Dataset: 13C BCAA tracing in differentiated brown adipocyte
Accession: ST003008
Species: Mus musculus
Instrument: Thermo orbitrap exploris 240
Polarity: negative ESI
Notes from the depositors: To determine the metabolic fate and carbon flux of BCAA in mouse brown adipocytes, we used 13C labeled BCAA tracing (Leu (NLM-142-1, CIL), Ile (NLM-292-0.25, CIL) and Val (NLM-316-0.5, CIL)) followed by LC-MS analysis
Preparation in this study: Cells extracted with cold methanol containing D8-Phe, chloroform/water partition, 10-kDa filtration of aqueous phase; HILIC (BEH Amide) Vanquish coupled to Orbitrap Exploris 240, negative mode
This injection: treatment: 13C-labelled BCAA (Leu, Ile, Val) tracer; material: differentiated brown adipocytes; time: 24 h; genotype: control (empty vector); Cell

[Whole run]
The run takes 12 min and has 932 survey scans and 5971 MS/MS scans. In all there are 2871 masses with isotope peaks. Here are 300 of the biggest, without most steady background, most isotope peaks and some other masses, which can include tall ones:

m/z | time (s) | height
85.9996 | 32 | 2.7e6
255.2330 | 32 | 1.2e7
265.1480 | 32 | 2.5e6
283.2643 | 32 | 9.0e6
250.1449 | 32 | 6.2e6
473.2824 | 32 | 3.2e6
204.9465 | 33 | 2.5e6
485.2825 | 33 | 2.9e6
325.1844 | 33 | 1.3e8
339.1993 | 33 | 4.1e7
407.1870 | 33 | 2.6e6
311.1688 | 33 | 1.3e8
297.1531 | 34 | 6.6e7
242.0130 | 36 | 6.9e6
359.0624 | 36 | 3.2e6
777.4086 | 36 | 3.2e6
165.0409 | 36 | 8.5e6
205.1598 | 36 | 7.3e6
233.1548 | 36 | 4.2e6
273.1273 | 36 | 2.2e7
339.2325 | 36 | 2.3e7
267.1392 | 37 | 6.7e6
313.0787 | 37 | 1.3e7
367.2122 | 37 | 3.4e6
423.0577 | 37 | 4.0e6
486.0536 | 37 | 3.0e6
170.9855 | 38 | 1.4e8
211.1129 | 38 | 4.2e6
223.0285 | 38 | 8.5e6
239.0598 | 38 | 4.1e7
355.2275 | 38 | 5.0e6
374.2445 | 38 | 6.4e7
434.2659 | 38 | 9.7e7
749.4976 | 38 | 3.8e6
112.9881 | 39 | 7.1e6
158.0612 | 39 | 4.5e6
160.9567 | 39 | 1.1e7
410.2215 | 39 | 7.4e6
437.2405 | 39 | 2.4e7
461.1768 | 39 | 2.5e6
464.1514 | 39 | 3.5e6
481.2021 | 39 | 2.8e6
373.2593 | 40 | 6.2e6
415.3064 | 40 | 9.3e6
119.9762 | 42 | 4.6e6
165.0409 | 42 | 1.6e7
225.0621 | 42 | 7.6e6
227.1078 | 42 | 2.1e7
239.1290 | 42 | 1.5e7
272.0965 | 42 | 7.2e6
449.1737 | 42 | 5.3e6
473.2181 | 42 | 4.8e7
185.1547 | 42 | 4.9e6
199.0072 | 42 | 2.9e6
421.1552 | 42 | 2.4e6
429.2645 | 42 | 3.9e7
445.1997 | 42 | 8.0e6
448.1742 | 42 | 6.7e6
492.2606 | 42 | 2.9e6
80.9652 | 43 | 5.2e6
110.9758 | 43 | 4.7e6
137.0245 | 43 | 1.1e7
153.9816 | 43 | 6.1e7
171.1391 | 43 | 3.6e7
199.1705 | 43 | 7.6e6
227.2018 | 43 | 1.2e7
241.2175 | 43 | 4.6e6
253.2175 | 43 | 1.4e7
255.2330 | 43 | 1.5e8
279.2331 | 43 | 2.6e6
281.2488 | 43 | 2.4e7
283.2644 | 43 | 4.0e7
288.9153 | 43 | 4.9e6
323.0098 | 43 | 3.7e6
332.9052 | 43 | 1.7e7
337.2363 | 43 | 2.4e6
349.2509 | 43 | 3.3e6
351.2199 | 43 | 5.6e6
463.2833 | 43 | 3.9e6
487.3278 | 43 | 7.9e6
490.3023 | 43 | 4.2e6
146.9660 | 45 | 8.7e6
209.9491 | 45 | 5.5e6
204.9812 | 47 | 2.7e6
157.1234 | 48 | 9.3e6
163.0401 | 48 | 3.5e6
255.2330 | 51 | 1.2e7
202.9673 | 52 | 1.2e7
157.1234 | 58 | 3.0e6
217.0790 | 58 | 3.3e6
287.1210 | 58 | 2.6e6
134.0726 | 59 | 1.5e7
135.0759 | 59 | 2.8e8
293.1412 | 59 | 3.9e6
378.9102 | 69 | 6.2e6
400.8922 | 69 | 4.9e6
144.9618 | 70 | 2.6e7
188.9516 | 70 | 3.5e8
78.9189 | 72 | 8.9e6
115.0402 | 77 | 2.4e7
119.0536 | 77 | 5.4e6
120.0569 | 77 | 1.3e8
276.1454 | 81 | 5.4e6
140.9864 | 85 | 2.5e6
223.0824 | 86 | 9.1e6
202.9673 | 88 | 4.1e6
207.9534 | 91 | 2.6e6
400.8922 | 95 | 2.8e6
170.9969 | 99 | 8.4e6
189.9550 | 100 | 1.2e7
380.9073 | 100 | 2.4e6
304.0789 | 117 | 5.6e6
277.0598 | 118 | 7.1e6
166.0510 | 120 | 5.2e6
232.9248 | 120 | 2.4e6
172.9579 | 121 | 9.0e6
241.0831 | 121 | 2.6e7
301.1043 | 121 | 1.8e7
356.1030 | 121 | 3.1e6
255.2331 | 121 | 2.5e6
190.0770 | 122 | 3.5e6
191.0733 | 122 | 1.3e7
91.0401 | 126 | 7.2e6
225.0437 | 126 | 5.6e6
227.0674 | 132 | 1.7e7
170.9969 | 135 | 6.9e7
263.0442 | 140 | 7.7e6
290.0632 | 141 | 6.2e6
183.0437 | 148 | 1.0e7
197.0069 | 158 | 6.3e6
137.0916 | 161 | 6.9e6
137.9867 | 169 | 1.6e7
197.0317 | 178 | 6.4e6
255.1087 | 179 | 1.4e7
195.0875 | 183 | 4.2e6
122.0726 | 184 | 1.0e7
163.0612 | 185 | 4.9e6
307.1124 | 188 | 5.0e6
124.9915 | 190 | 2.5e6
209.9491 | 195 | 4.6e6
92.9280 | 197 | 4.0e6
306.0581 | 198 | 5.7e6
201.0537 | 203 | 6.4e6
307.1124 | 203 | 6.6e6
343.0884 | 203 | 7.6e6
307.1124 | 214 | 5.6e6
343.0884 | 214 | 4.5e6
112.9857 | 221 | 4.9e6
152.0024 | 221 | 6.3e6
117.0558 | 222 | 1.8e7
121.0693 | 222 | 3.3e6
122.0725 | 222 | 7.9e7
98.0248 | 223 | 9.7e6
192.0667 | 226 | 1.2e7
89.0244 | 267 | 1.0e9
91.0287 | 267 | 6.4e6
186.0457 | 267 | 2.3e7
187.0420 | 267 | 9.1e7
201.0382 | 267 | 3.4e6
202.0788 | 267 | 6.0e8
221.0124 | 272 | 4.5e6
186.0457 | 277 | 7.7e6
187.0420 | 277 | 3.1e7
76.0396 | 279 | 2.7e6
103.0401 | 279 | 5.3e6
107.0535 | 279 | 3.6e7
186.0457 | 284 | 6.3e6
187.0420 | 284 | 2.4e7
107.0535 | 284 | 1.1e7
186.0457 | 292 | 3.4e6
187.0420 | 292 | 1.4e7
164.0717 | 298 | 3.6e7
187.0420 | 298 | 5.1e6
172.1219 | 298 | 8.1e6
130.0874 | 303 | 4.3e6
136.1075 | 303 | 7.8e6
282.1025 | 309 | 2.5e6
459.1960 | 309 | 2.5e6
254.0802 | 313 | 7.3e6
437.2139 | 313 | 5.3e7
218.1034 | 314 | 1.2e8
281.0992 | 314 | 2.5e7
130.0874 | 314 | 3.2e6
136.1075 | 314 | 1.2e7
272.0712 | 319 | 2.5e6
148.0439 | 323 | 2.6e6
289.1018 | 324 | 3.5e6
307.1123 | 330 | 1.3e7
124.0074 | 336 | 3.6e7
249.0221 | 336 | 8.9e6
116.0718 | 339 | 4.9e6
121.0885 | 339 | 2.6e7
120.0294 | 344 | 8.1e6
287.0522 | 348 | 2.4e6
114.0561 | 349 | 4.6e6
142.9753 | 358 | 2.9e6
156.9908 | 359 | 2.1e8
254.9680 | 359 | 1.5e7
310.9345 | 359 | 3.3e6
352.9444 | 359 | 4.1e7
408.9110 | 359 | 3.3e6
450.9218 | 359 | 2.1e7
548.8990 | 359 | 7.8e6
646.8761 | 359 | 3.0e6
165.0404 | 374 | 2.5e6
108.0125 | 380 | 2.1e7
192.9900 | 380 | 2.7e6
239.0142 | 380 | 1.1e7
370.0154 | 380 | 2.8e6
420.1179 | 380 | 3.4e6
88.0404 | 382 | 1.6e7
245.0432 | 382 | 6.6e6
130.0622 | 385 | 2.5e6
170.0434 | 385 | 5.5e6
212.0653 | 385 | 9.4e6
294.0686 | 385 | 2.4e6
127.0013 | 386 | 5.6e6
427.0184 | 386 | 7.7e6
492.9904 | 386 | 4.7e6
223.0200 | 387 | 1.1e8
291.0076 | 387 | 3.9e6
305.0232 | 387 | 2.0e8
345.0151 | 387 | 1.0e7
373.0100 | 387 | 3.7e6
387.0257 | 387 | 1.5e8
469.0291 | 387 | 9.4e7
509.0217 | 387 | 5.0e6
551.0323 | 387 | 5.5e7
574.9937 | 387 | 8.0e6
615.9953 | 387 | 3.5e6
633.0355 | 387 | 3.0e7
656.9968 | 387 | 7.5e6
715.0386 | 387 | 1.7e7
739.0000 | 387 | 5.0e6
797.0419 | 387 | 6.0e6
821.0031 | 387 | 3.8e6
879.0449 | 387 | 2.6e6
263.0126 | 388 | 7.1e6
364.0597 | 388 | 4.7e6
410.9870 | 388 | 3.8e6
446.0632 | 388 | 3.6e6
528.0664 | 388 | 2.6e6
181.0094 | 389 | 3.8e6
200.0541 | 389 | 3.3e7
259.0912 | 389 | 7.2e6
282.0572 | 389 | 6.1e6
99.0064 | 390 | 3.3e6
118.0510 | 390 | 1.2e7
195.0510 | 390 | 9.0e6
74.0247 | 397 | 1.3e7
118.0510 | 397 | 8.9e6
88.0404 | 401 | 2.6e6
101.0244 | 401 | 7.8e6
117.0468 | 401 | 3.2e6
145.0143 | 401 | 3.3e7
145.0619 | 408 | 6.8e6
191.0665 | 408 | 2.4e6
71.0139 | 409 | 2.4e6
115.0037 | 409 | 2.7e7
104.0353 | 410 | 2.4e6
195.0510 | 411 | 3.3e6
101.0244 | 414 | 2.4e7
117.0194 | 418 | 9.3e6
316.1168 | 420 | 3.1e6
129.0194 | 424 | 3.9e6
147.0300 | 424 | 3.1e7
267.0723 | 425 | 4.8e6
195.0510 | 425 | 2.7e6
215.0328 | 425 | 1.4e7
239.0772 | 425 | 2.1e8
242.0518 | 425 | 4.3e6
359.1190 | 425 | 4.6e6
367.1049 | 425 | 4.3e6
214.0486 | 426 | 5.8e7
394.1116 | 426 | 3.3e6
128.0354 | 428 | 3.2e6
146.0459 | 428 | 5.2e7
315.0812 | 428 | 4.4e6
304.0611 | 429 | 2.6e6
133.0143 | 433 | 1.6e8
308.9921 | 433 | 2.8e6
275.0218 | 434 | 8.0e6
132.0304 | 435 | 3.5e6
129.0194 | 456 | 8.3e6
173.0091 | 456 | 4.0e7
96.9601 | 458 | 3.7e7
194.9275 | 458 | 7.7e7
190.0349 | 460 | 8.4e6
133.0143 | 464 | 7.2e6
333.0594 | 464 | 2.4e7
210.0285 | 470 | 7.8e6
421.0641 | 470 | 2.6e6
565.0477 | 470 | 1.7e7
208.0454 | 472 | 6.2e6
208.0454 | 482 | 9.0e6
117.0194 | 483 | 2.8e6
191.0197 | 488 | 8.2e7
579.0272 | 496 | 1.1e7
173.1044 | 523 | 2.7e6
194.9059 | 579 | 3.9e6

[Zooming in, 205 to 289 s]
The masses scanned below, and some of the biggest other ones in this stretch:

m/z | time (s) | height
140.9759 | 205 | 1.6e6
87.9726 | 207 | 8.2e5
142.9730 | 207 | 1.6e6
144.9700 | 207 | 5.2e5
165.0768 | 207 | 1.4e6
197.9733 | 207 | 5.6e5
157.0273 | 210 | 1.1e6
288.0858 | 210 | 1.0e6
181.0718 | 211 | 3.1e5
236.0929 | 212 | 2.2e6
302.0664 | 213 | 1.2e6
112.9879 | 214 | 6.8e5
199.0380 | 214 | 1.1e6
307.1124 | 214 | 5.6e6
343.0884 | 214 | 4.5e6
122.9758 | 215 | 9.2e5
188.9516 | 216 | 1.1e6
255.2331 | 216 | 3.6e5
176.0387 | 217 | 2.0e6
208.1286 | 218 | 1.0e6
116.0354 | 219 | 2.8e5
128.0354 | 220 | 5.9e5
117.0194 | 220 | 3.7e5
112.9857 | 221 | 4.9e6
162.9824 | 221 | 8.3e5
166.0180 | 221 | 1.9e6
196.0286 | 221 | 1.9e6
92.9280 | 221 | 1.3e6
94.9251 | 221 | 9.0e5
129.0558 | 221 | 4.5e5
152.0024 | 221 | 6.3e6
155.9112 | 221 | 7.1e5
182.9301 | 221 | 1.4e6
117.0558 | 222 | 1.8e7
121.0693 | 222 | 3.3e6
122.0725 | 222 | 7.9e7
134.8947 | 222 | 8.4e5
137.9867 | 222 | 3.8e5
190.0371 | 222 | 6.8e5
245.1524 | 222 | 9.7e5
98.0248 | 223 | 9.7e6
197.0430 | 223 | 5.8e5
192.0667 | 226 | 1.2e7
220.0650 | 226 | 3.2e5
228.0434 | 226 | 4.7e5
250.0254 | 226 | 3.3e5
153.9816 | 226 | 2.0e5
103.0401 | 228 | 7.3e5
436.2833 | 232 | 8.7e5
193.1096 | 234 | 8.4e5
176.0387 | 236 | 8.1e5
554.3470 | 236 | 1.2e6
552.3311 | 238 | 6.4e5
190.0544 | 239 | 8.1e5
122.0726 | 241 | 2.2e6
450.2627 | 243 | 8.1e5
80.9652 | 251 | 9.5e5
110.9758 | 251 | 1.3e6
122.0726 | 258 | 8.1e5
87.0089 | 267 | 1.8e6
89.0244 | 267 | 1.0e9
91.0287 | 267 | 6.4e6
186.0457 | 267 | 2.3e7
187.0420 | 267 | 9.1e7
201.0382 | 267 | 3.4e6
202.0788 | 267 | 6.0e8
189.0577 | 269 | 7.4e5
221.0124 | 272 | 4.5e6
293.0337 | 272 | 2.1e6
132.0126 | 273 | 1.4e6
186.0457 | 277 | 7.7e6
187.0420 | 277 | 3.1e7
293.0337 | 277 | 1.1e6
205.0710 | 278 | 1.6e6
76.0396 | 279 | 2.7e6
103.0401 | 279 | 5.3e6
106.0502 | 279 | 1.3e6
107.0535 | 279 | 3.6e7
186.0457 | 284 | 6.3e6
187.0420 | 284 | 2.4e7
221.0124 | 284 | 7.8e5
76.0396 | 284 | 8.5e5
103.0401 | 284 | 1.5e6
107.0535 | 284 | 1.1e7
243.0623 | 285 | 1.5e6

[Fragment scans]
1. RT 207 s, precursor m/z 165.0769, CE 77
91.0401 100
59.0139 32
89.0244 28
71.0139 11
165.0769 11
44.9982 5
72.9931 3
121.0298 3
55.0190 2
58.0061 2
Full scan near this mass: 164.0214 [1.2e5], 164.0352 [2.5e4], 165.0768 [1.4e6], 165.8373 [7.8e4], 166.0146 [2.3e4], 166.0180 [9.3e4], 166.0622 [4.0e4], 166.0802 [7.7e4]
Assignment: Composition C6H13O5-; not identified further.
Peak formulas, by exact mass:
- 44.9982 = CHO2-
- 59.0139 = C2H3O2-
- 71.0139 = C3H3O2-
- 89.0244 = C3H5O3- (loss of C3H8O2)
- 91.0401 = C3H7O3- (loss of C3H6O2)
- 165.0769 = C6H13O5- precursor

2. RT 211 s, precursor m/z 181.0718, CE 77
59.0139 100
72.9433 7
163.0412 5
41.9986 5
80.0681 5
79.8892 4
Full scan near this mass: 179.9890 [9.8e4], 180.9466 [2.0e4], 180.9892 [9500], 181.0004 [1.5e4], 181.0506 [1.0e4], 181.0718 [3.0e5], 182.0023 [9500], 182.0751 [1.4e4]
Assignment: C6H13O6-; most likely C6H14O6 as [M-H]-. No structure assigned.
Candidates for C6H14O6 [M-H]-, with the chance of each:
- Mannitol, OCC(O)C(O)C(O)C(O)CO: 0.35
- other: 0.65
Peak formulas, by exact mass:
- 59.0139 = C2H3O2-

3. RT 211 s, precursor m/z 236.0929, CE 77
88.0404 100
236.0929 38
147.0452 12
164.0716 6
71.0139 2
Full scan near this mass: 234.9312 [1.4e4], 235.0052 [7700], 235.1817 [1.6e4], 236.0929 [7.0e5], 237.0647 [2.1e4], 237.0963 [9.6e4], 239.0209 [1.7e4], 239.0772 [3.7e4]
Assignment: [M-H]-, C12H15NO4, c1(CC(N=C(O)C(C)O)C(=O)O)ccccc1, N-lactoyl-phenylalanine [level 2] Isomers are not excluded.
Peak formulas, by exact mass:
- 71.0139 = C3H3O2-
- 88.0404 = C3H6NO2-
- 147.0452 = C9H7O2- (loss of C3H7NO2)
- 164.0716 = C9H10NO2- (loss of C3H4O2)
- 236.0929 = C12H14NO4- precursor

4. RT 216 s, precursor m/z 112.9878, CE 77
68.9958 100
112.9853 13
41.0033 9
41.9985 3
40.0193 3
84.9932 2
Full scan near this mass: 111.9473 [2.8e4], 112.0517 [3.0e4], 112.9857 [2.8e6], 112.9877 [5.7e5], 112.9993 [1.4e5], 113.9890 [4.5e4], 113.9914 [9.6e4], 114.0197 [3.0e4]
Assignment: C4HO4-; most likely C4H2O4 as [M-H]-. No structure assigned.

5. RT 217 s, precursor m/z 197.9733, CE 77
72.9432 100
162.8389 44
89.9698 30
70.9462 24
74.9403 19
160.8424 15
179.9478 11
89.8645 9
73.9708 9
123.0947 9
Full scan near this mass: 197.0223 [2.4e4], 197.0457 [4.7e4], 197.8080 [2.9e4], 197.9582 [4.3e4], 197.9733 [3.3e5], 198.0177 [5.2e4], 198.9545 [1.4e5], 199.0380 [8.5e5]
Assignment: Reads as inorganic or metal-containing ion.

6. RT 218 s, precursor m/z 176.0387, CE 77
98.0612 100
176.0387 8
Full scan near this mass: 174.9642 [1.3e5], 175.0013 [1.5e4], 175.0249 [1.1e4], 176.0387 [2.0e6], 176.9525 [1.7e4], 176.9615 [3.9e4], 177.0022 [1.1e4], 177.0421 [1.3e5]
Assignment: C6H10NO3S-; most likely C6H11NO3S as [M-H]-. No structure assigned.
Peak formulas, by exact mass:
- 98.0612 = C5H8NO- (loss of CH2O2S)
- 176.0387 = C6H10NO3S- precursor

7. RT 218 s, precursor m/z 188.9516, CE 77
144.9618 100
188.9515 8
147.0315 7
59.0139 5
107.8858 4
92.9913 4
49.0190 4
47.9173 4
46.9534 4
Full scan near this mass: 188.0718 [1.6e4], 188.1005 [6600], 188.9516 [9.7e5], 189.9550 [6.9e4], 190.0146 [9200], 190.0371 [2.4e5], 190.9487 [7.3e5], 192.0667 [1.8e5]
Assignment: C7H3Cl2O2-; most likely C7H4Cl2O2 as [M-H]-. No structure assigned. A better scan would help confirm this.
Candidates for C7H4Cl2O2 [M-H]-, with the chance of each:
- 2,4-Dichlorobenzoic acid, O=C(O)c1ccc(Cl)cc1Cl: 0.44
- 3,4-dichlorobenzoic acid, O=C(O)c1ccc(Cl)c(Cl)c1: 0.09
- 2,5-dichlorobenzoic acid, O=C(O)c1cc(Cl)ccc1Cl: 0.09
- other: 0.38
Peak formulas, by exact mass:
- 144.9618 = C6H3Cl2- (loss of CO2)
- 188.9515 = C7H3Cl2O2- precursor

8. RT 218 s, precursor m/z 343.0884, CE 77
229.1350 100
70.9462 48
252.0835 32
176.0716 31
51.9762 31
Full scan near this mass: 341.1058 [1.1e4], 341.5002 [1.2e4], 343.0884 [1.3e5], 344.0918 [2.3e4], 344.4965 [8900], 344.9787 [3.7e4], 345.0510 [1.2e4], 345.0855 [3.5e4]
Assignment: [M+Cl]- of C15H20N2O3S; best candidate, uncertain: benzylpenilloic acid, CC1(C)SC(CNC(=O)Cc2ccccc2)NC1C(=O)O. Another ion of the same compound would help confirm this.
Peak formulas, by exact mass:
- 176.0716 = C10H10NO2-
- 229.1350 = C14H17N2O-

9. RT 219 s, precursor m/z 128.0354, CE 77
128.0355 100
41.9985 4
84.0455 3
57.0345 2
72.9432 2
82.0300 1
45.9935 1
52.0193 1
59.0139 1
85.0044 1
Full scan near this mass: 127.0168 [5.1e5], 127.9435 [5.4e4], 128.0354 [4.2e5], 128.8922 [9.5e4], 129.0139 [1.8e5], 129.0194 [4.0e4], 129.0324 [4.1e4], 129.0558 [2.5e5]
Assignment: Composition C5H6NO3-; not identified further.
Peak formulas, by exact mass:
- 41.9985 = CNO- (loss of C4H6O2)
- 52.0193 = C3H2N- (loss of C2H4O3)
- 57.0345 = C3H5O- (loss of C2HNO2)
- 59.0139 = C2H3O2- (loss of C3H3NO)
- 82.0300 = C4H4NO- (loss of CH2O2)
- 84.0455 = C4H6NO- (loss of CO2)
- 128.0355 = C5H6NO3- precursor

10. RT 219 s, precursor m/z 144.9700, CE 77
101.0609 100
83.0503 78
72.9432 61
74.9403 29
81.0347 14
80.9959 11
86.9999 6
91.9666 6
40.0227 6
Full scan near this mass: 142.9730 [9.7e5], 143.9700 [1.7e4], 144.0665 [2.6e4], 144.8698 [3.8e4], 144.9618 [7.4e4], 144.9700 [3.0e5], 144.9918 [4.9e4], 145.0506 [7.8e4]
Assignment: Reads as inorganic or metal-containing ion. A better scan would help confirm this.

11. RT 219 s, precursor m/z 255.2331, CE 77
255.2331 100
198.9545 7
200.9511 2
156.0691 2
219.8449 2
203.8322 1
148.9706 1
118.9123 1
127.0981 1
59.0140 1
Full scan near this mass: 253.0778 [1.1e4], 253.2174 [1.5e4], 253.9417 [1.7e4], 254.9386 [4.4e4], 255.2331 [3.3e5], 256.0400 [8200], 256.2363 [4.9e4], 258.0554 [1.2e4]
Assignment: Tentative composition C16H31O2-.

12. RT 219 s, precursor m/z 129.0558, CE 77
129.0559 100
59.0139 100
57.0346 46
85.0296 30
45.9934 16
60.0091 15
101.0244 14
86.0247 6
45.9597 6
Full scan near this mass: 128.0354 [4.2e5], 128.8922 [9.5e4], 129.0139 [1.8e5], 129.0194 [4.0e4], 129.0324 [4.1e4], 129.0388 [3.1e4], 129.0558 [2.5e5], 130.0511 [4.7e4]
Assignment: C6H9O3-; most likely C6H10O3 as [M-H]-. No structure assigned.
Candidates for C6H10O3 [M-H]-, with the chance of each:
- 4-Acetylbutyric acid, CC(=O)CCCC(=O)O: 0.42
- 6-hydroxyhexane-2,4-dione, CC(=O)CC(=O)CCO: 0.06
- 3-Oxobutyl acetate, CC(=O)CCOC(C)=O: 0.04
- other: 0.48
Peak formulas, by exact mass:
- 57.0346 = C3H5O- (loss of C3H4O2)
- 59.0139 = C2H3O2- (loss of C4H6O)
- 85.0296 = C4H5O2- (loss of C2H4O)
- 101.0244 = C4H5O3- (loss of C2H4)
- 129.0559 = C6H9O3- precursor

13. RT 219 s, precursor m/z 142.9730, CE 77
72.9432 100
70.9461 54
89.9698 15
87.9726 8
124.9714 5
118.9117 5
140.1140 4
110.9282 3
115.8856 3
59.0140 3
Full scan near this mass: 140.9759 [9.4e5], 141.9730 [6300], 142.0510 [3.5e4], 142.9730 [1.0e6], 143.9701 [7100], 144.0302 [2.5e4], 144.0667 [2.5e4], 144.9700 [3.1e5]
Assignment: Reads as inorganic or metal-containing ion.

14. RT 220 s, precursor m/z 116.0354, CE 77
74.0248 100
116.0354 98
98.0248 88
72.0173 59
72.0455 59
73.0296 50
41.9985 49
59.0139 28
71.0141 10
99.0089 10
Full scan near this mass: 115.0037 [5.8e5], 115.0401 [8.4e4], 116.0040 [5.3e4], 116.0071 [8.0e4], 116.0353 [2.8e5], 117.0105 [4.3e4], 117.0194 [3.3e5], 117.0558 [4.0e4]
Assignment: Composition C4H6NO3-; not identified further.
Peak formulas, by exact mass:
- 41.9985 = CNO- (loss of C3H6O2)
- 59.0139 = C2H3O2- (loss of C2H3NO)
- 71.0141 = C3H3O2- (loss of CH3NO)
- 72.0455 = C3H6NO- (loss of CO2)
- 73.0296 = C3H5O2- (loss of HNCO)
- 74.0248 = C2H4NO2- (loss of C2H2O)
- 98.0248 = C4H4NO2- (loss of H2O)
- 99.0089 = C4H3O3- (loss of NH3)
- 116.0354 = C4H6NO3- precursor

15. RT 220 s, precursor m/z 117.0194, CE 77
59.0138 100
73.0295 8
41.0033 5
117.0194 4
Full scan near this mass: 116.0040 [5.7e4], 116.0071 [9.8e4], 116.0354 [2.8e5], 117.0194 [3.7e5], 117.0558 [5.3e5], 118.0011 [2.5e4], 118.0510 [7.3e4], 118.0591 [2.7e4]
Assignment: Composition C4H5O4-; not identified further.
Peak formulas, by exact mass:
- 41.0033 = C2HO- (loss of C2H4O3)
- 59.0138 = C2H3O2- (loss of C2H2O2)
- 73.0295 = C3H5O2- (loss of CO2)
- 117.0194 = C4H5O4- precursor

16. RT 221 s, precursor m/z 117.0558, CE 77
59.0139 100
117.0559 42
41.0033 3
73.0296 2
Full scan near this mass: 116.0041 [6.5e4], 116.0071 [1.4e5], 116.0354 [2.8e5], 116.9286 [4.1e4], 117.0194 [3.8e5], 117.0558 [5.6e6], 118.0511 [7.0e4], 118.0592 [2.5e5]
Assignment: Composition C5H9O3-; not identified further.
Peak formulas, by exact mass:
- 59.0139 = C2H3O2- (loss of C3H6O)
- 117.0559 = C5H9O3- precursor

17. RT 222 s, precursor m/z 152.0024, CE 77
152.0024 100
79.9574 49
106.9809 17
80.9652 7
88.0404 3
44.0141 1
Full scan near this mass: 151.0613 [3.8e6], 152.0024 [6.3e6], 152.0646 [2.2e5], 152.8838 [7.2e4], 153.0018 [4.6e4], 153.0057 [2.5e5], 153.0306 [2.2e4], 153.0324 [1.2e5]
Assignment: Composition C3H6NO4S-; not identified further.
Peak formulas, by exact mass:
- 80.9652 = HO3S- (loss of C3H5NO)
- 88.0404 = C3H6NO2- (loss of O2S)
- 106.9809 = C2H3O3S- (loss of CH3NO)
- 152.0024 = C3H6NO4S- precursor

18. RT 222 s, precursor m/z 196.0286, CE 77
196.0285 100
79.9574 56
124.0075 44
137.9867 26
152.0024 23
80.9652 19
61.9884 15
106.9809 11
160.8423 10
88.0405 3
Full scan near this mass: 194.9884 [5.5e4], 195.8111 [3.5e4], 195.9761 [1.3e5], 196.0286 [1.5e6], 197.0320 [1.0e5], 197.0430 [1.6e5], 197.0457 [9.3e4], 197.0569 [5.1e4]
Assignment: Composition C5H10NO5S-; not identified further.
Peak formulas, by exact mass:
- 80.9652 = HO3S-
- 88.0405 = C3H6NO2-
- 106.9809 = C2H3O3S- (loss of C3H7NO2)
- 124.0075 = C2H6NO3S- (loss of C3H4O2)
- 137.9867 = C2H4NO4S- (loss of C3H6O)
- 152.0024 = C3H6NO4S- (loss of C2H4O)
- 196.0285 = C5H10NO5S- precursor

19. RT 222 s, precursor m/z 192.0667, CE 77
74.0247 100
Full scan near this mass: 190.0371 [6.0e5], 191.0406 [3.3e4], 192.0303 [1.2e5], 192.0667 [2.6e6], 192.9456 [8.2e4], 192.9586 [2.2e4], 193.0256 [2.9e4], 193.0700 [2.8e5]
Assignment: C10H11NO3, seen as [M-H]-; assigned to Phenylacetylglycine, O=C(O)CNC(=O)Cc1ccccc1.
Candidates for C10H11NO3 [M-H]-, with the chance of each:
- Phenylacetylglycine, O=C(O)CNC(=O)Cc1ccccc1: 0.93
- other: 0.07
Peak formulas, by exact mass:
- 74.0247 = C2H4NO2- glycinate

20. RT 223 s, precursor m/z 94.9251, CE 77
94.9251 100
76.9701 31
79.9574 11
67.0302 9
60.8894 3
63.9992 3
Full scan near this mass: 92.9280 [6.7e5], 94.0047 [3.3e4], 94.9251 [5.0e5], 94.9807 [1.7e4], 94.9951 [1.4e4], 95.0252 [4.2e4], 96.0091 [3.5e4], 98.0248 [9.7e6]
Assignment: Reads as inorganic or metal-containing ion.

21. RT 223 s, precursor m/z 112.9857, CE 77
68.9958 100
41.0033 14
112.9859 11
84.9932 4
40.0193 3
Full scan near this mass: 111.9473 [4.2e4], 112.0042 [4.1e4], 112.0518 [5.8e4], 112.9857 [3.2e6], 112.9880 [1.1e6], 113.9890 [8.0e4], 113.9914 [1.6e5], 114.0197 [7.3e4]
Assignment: [M-H]- of C2HF3O2, probably Trifluoroacetic acid, O=C(O)C(F)(F)F.
Candidates for C2HF3O2 [M-H]-, with the chance of each:
- Trifluoroacetic acid, O=C(O)C(F)(F)F: 0.81
- other: 0.19
Peak formulas, by exact mass:
- 68.9958 = CF3- (loss of CO2)
- 112.9859 = C2F3O2- precursor

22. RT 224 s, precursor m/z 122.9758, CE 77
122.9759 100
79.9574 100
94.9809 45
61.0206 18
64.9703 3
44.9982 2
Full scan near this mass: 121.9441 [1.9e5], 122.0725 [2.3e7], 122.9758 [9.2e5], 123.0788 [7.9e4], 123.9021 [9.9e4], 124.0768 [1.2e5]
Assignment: C2H3O4S-; most likely C2H4O4S as [M-H]-. No structure assigned. Class: Organic sulfonic acids and derivatives.
Candidates for C2H4O4S [M-H]-, with the chance of each:
- Sulfoacetaldehyde, O=CCS(=O)(=O)O: 0.48
- oxirane-2-sulfonic acid, O=S(=O)(O)C1CO1: 0.04
- other: 0.48
Peak formulas, by exact mass:
- 94.9809 = CH3O3S- (loss of CO)
- 122.9759 = C2H3O4S- precursor

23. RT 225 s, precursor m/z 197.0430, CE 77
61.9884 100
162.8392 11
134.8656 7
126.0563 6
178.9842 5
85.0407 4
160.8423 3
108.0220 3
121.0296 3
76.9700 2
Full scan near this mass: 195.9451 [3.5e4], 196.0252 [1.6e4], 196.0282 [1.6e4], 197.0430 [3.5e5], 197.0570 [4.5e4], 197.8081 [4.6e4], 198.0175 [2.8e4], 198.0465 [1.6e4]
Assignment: Comes out with scan 12, and the two masses fit one molecule, C6H10O3, as [M-H]- there and [M-H+HCOONa]- here. So this ion is probably C7H10NaO5-.

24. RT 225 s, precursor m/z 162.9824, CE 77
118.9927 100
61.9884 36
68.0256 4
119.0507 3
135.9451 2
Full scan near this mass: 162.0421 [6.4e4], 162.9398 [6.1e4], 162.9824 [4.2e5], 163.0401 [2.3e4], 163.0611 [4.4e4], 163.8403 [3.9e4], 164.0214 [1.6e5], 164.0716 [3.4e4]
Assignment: Tentative composition C3F5O2-.
Peak formulas, by exact mass:
- 118.9927 = C2F5- (loss of CO2)

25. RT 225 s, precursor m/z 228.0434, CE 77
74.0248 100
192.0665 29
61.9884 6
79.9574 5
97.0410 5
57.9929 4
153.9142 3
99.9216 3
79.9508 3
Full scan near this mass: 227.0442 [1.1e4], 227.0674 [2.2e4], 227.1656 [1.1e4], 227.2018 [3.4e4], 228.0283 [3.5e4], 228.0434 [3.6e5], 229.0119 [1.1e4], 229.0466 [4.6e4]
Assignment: Comes out with scan 19, and together they fit one molecule, C10H11NO3, as [M-H]- there and [M+Cl]- here. C10H11NO3, seen as [M+Cl]-; assigned to Phenylacetylglycine, O=C(O)CNC(=O)Cc1ccccc1. Class: Carboxylic acids and derivatives.
Candidates for C10H11NO3 [M+Cl]-, with the chance of each:
- Phenylacetylglycine, O=C(O)CNC(=O)Cc1ccccc1: 0.95
- other: 0.05
Peak formulas, by exact mass:
- 74.0248 = C2H4NO2- glycinate
- 192.0665 = C10H10NO3- (loss of HCl)

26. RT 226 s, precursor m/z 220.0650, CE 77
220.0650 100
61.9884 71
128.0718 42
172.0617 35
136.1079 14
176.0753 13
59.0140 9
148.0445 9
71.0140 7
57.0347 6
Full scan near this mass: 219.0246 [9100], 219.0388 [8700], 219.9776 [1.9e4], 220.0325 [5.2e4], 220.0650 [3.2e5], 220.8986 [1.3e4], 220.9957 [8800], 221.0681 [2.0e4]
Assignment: Composition C8H14NO4S-; not identified further.
Peak formulas, by exact mass:
- 57.0347 = C3H5O-
- 59.0140 = C2H3O2-
- 71.0140 = C3H3O2-
- 128.0718 = C6H10NO2- (loss of C2H4O2S)
- 148.0445 = C5H10NO2S- (loss of C3H4O2)
- 172.0617 = C7H10NO4- (loss of CH4S)
- 176.0753 = C7H14NO2S- (loss of CO2)
- 220.0650 = C8H14NO4S- precursor

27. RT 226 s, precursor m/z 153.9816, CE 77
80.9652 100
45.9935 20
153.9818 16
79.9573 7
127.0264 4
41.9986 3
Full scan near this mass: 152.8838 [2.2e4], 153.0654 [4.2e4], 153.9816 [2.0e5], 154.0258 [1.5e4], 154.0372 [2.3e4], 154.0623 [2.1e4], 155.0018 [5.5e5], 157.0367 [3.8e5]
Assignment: [M-H]- of C2H5NO5S, probably 2-nitroethanesulfonic acid, O=[N+]([O-])CCS(=O)(=O)O.
Candidates for C2H5NO5S [M-H]-, with the chance of each:
- 2-nitroethanesulfonic acid, O=[N+]([O-])CCS(=O)(=O)O: 0.80
- other: 0.20
Peak formulas, by exact mass:
- 80.9652 = HO3S- (loss of C2H3NO2)
- 153.9818 = C2H4NO5S- precursor

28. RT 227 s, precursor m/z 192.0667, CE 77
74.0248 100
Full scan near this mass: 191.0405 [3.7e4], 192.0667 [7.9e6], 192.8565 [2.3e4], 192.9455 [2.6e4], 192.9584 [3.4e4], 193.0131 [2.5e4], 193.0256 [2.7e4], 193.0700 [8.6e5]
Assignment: [M-H]- of C10H11NO3, probably Phenylacetylglycine, O=C(O)CNC(=O)Cc1ccccc1. A better scan would help confirm this.
Candidates for C10H11NO3 [M-H]-, with the chance of each:
- Phenylacetylglycine, O=C(O)CNC(=O)Cc1ccccc1: 0.87
- other: 0.13
Peak formulas, by exact mass:
- 74.0248 = C2H4NO2- glycinate

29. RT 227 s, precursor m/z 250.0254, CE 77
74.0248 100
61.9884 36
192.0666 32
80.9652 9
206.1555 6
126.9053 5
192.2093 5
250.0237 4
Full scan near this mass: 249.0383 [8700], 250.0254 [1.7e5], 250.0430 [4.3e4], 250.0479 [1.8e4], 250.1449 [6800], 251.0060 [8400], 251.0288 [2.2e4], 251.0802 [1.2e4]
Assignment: Composition C10H10ClNNaO3-; not identified further. Another ion of the same compound would help confirm this.
Peak formulas, by exact mass:
- 74.0248 = C2H4NO2-
- 192.0666 = C10H10NO3- (loss of ClNa)
- 250.0237 = C10H10ClNNaO3- precursor

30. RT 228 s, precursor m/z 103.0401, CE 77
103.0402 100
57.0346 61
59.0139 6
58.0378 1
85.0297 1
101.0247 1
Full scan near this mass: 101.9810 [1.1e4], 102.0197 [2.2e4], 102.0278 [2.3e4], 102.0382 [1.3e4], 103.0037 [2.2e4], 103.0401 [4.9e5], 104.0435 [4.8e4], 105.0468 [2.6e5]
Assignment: Composition C4H7O3-; not identified further.
Peak formulas, by exact mass:
- 57.0346 = C3H5O- (loss of CH2O2)
- 59.0139 = C2H3O2- (loss of C2H4O)
- 103.0402 = C4H7O3- precursor

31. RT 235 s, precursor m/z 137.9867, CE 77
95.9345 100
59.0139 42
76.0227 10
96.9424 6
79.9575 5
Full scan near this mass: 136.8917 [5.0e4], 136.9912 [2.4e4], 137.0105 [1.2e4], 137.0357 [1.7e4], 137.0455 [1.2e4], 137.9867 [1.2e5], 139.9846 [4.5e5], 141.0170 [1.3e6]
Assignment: Composition C2H4NO4S-; not identified further. A better scan would help confirm this. Some main peaks are unassigned, so the spectrum may be mixed.

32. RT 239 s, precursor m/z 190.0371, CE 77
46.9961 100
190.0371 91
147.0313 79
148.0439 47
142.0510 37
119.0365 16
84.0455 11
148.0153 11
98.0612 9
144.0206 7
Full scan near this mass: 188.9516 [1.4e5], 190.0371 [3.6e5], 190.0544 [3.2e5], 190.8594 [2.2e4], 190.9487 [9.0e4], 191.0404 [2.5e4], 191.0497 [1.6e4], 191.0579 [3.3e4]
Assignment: C7H4N5O2-; most likely C7H5N5O2 as [M-H]-. No structure assigned. The spectrum may be mixed.

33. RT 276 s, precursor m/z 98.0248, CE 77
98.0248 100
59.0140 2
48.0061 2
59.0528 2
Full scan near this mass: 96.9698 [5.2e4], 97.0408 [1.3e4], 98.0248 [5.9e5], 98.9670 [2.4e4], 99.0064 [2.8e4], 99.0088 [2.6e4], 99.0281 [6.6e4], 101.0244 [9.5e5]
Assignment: C4H4NO2-; most likely C4H5NO2 as [M-H]-. No structure assigned.

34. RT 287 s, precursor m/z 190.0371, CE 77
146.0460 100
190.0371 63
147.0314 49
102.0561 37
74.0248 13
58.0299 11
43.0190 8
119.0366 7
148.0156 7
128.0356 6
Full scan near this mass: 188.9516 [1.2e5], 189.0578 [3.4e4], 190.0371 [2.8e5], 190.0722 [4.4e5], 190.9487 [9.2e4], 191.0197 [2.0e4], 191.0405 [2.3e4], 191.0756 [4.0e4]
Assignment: Composition C7H4N5O2-; not identified further. The spectrum may be mixed.

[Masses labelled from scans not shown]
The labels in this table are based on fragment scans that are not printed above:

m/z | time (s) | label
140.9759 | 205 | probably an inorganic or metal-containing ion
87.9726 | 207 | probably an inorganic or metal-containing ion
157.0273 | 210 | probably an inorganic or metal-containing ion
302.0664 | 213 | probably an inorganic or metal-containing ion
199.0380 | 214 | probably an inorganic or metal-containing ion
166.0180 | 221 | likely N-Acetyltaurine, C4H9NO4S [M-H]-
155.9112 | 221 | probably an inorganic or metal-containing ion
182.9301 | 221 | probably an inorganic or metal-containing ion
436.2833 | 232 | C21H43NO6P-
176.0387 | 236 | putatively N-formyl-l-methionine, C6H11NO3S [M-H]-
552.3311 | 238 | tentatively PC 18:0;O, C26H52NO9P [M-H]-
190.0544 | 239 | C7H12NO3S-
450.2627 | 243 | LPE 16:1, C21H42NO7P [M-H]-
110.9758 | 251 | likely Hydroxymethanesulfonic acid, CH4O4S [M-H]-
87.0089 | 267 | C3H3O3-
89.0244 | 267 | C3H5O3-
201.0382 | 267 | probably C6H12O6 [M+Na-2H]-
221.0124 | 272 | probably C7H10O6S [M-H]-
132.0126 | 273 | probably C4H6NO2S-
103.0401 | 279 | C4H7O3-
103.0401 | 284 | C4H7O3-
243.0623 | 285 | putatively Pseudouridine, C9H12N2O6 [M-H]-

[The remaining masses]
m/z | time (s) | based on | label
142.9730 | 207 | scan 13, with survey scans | probably an isotope peak of 140.9759
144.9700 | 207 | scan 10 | probably an inorganic or metal-containing ion
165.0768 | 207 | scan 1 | C6H13O5-
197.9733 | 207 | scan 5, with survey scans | probably an isotope peak of 195.9762
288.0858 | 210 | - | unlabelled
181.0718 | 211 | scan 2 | probably C6H14O6 [M-H]-
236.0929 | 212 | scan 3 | putatively N-lactoyl-phenylalanine, C12H15NO4 [M-H]-
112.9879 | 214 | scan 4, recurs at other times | probably C4H2O4 [M-H]- (perhaps background, or a peak's tail)
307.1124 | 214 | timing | probably [M-H]- of the molecule that gives 343.0884 (tentatively benzylpenilloic acid)
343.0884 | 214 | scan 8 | tentatively benzylpenilloic acid, C15H20N2O3S [M+Cl]-
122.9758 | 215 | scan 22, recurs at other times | probably C2H4O4S [M-H]- (perhaps background, or a peak's tail)
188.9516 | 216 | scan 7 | probably C7H4Cl2O2 [M-H]-
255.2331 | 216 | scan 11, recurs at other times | tentatively C16H31O2- (perhaps background, or a peak's tail)
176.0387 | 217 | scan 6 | probably C6H11NO3S [M-H]-
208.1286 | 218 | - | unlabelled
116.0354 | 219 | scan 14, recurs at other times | C4H6NO3- (perhaps background, or a peak's tail)
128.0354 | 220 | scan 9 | C5H6NO3-
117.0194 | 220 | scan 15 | C4H5O4-
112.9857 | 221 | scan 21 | likely Trifluoroacetic acid, C2HF3O2 [M-H]-, usually a lab contaminant
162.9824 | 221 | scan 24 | tentatively C3F5O2-
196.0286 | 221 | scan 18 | C5H10NO5S-
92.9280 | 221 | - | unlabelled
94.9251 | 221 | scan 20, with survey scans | probably an isotope peak of 92.9280
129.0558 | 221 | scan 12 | probably C6H10O3 [M-H]-
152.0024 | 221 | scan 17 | C3H6NO4S-
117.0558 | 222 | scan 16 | C5H9O3-
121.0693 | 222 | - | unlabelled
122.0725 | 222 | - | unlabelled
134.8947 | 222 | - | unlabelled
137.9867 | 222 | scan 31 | probably C2H4NO4S- (the spectrum may be mixed)
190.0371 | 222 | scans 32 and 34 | probably C7H5N5O2 [M-H]- (the spectrum may be mixed)
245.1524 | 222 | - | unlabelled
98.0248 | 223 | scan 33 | probably C4H5NO2 [M-H]-
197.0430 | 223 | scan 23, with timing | probably [M-H+HCOONa]- of the molecule that gives 129.0558 (C6H10O3)
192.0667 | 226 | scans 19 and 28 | Phenylacetylglycine, C10H11NO3 [M-H]-
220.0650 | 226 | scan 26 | C8H14NO4S-
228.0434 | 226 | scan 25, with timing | probably [M+Cl]- of the molecule that gives 192.0667 (Phenylacetylglycine)
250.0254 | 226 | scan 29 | probably C10H10ClNNaO3-
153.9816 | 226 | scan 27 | likely 2-nitroethanesulfonic acid, C2H5NO5S [M-H]-
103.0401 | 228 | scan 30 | C4H7O3-
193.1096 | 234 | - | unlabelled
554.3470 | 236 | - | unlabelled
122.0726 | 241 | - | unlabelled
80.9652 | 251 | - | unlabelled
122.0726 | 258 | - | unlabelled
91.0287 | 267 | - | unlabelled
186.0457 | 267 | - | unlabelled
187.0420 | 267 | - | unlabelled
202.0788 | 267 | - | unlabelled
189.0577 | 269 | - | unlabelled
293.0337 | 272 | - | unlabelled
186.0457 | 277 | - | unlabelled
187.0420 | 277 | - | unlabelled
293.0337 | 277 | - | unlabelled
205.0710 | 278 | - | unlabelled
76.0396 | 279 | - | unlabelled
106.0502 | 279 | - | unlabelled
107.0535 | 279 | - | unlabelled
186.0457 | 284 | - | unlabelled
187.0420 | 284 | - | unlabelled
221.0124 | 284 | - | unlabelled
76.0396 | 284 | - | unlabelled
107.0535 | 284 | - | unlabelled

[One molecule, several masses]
- At 214 s, 2 masses probably come from one molecule, tentatively benzylpenilloic acid (C15H20N2O3S): 343.0884 [M+Cl]- and 307.1124 [M-H]-.
- At 221 s, 2 masses probably come from one molecule, C6H10O3: 129.0558 [M-H]- and 197.0430 [M-H+HCOONa]-.
- At 226 s, 2 masses probably come from one molecule, Phenylacetylglycine (C10H11NO3): 192.0667 [M-H]- and 228.0434 [M+Cl]-.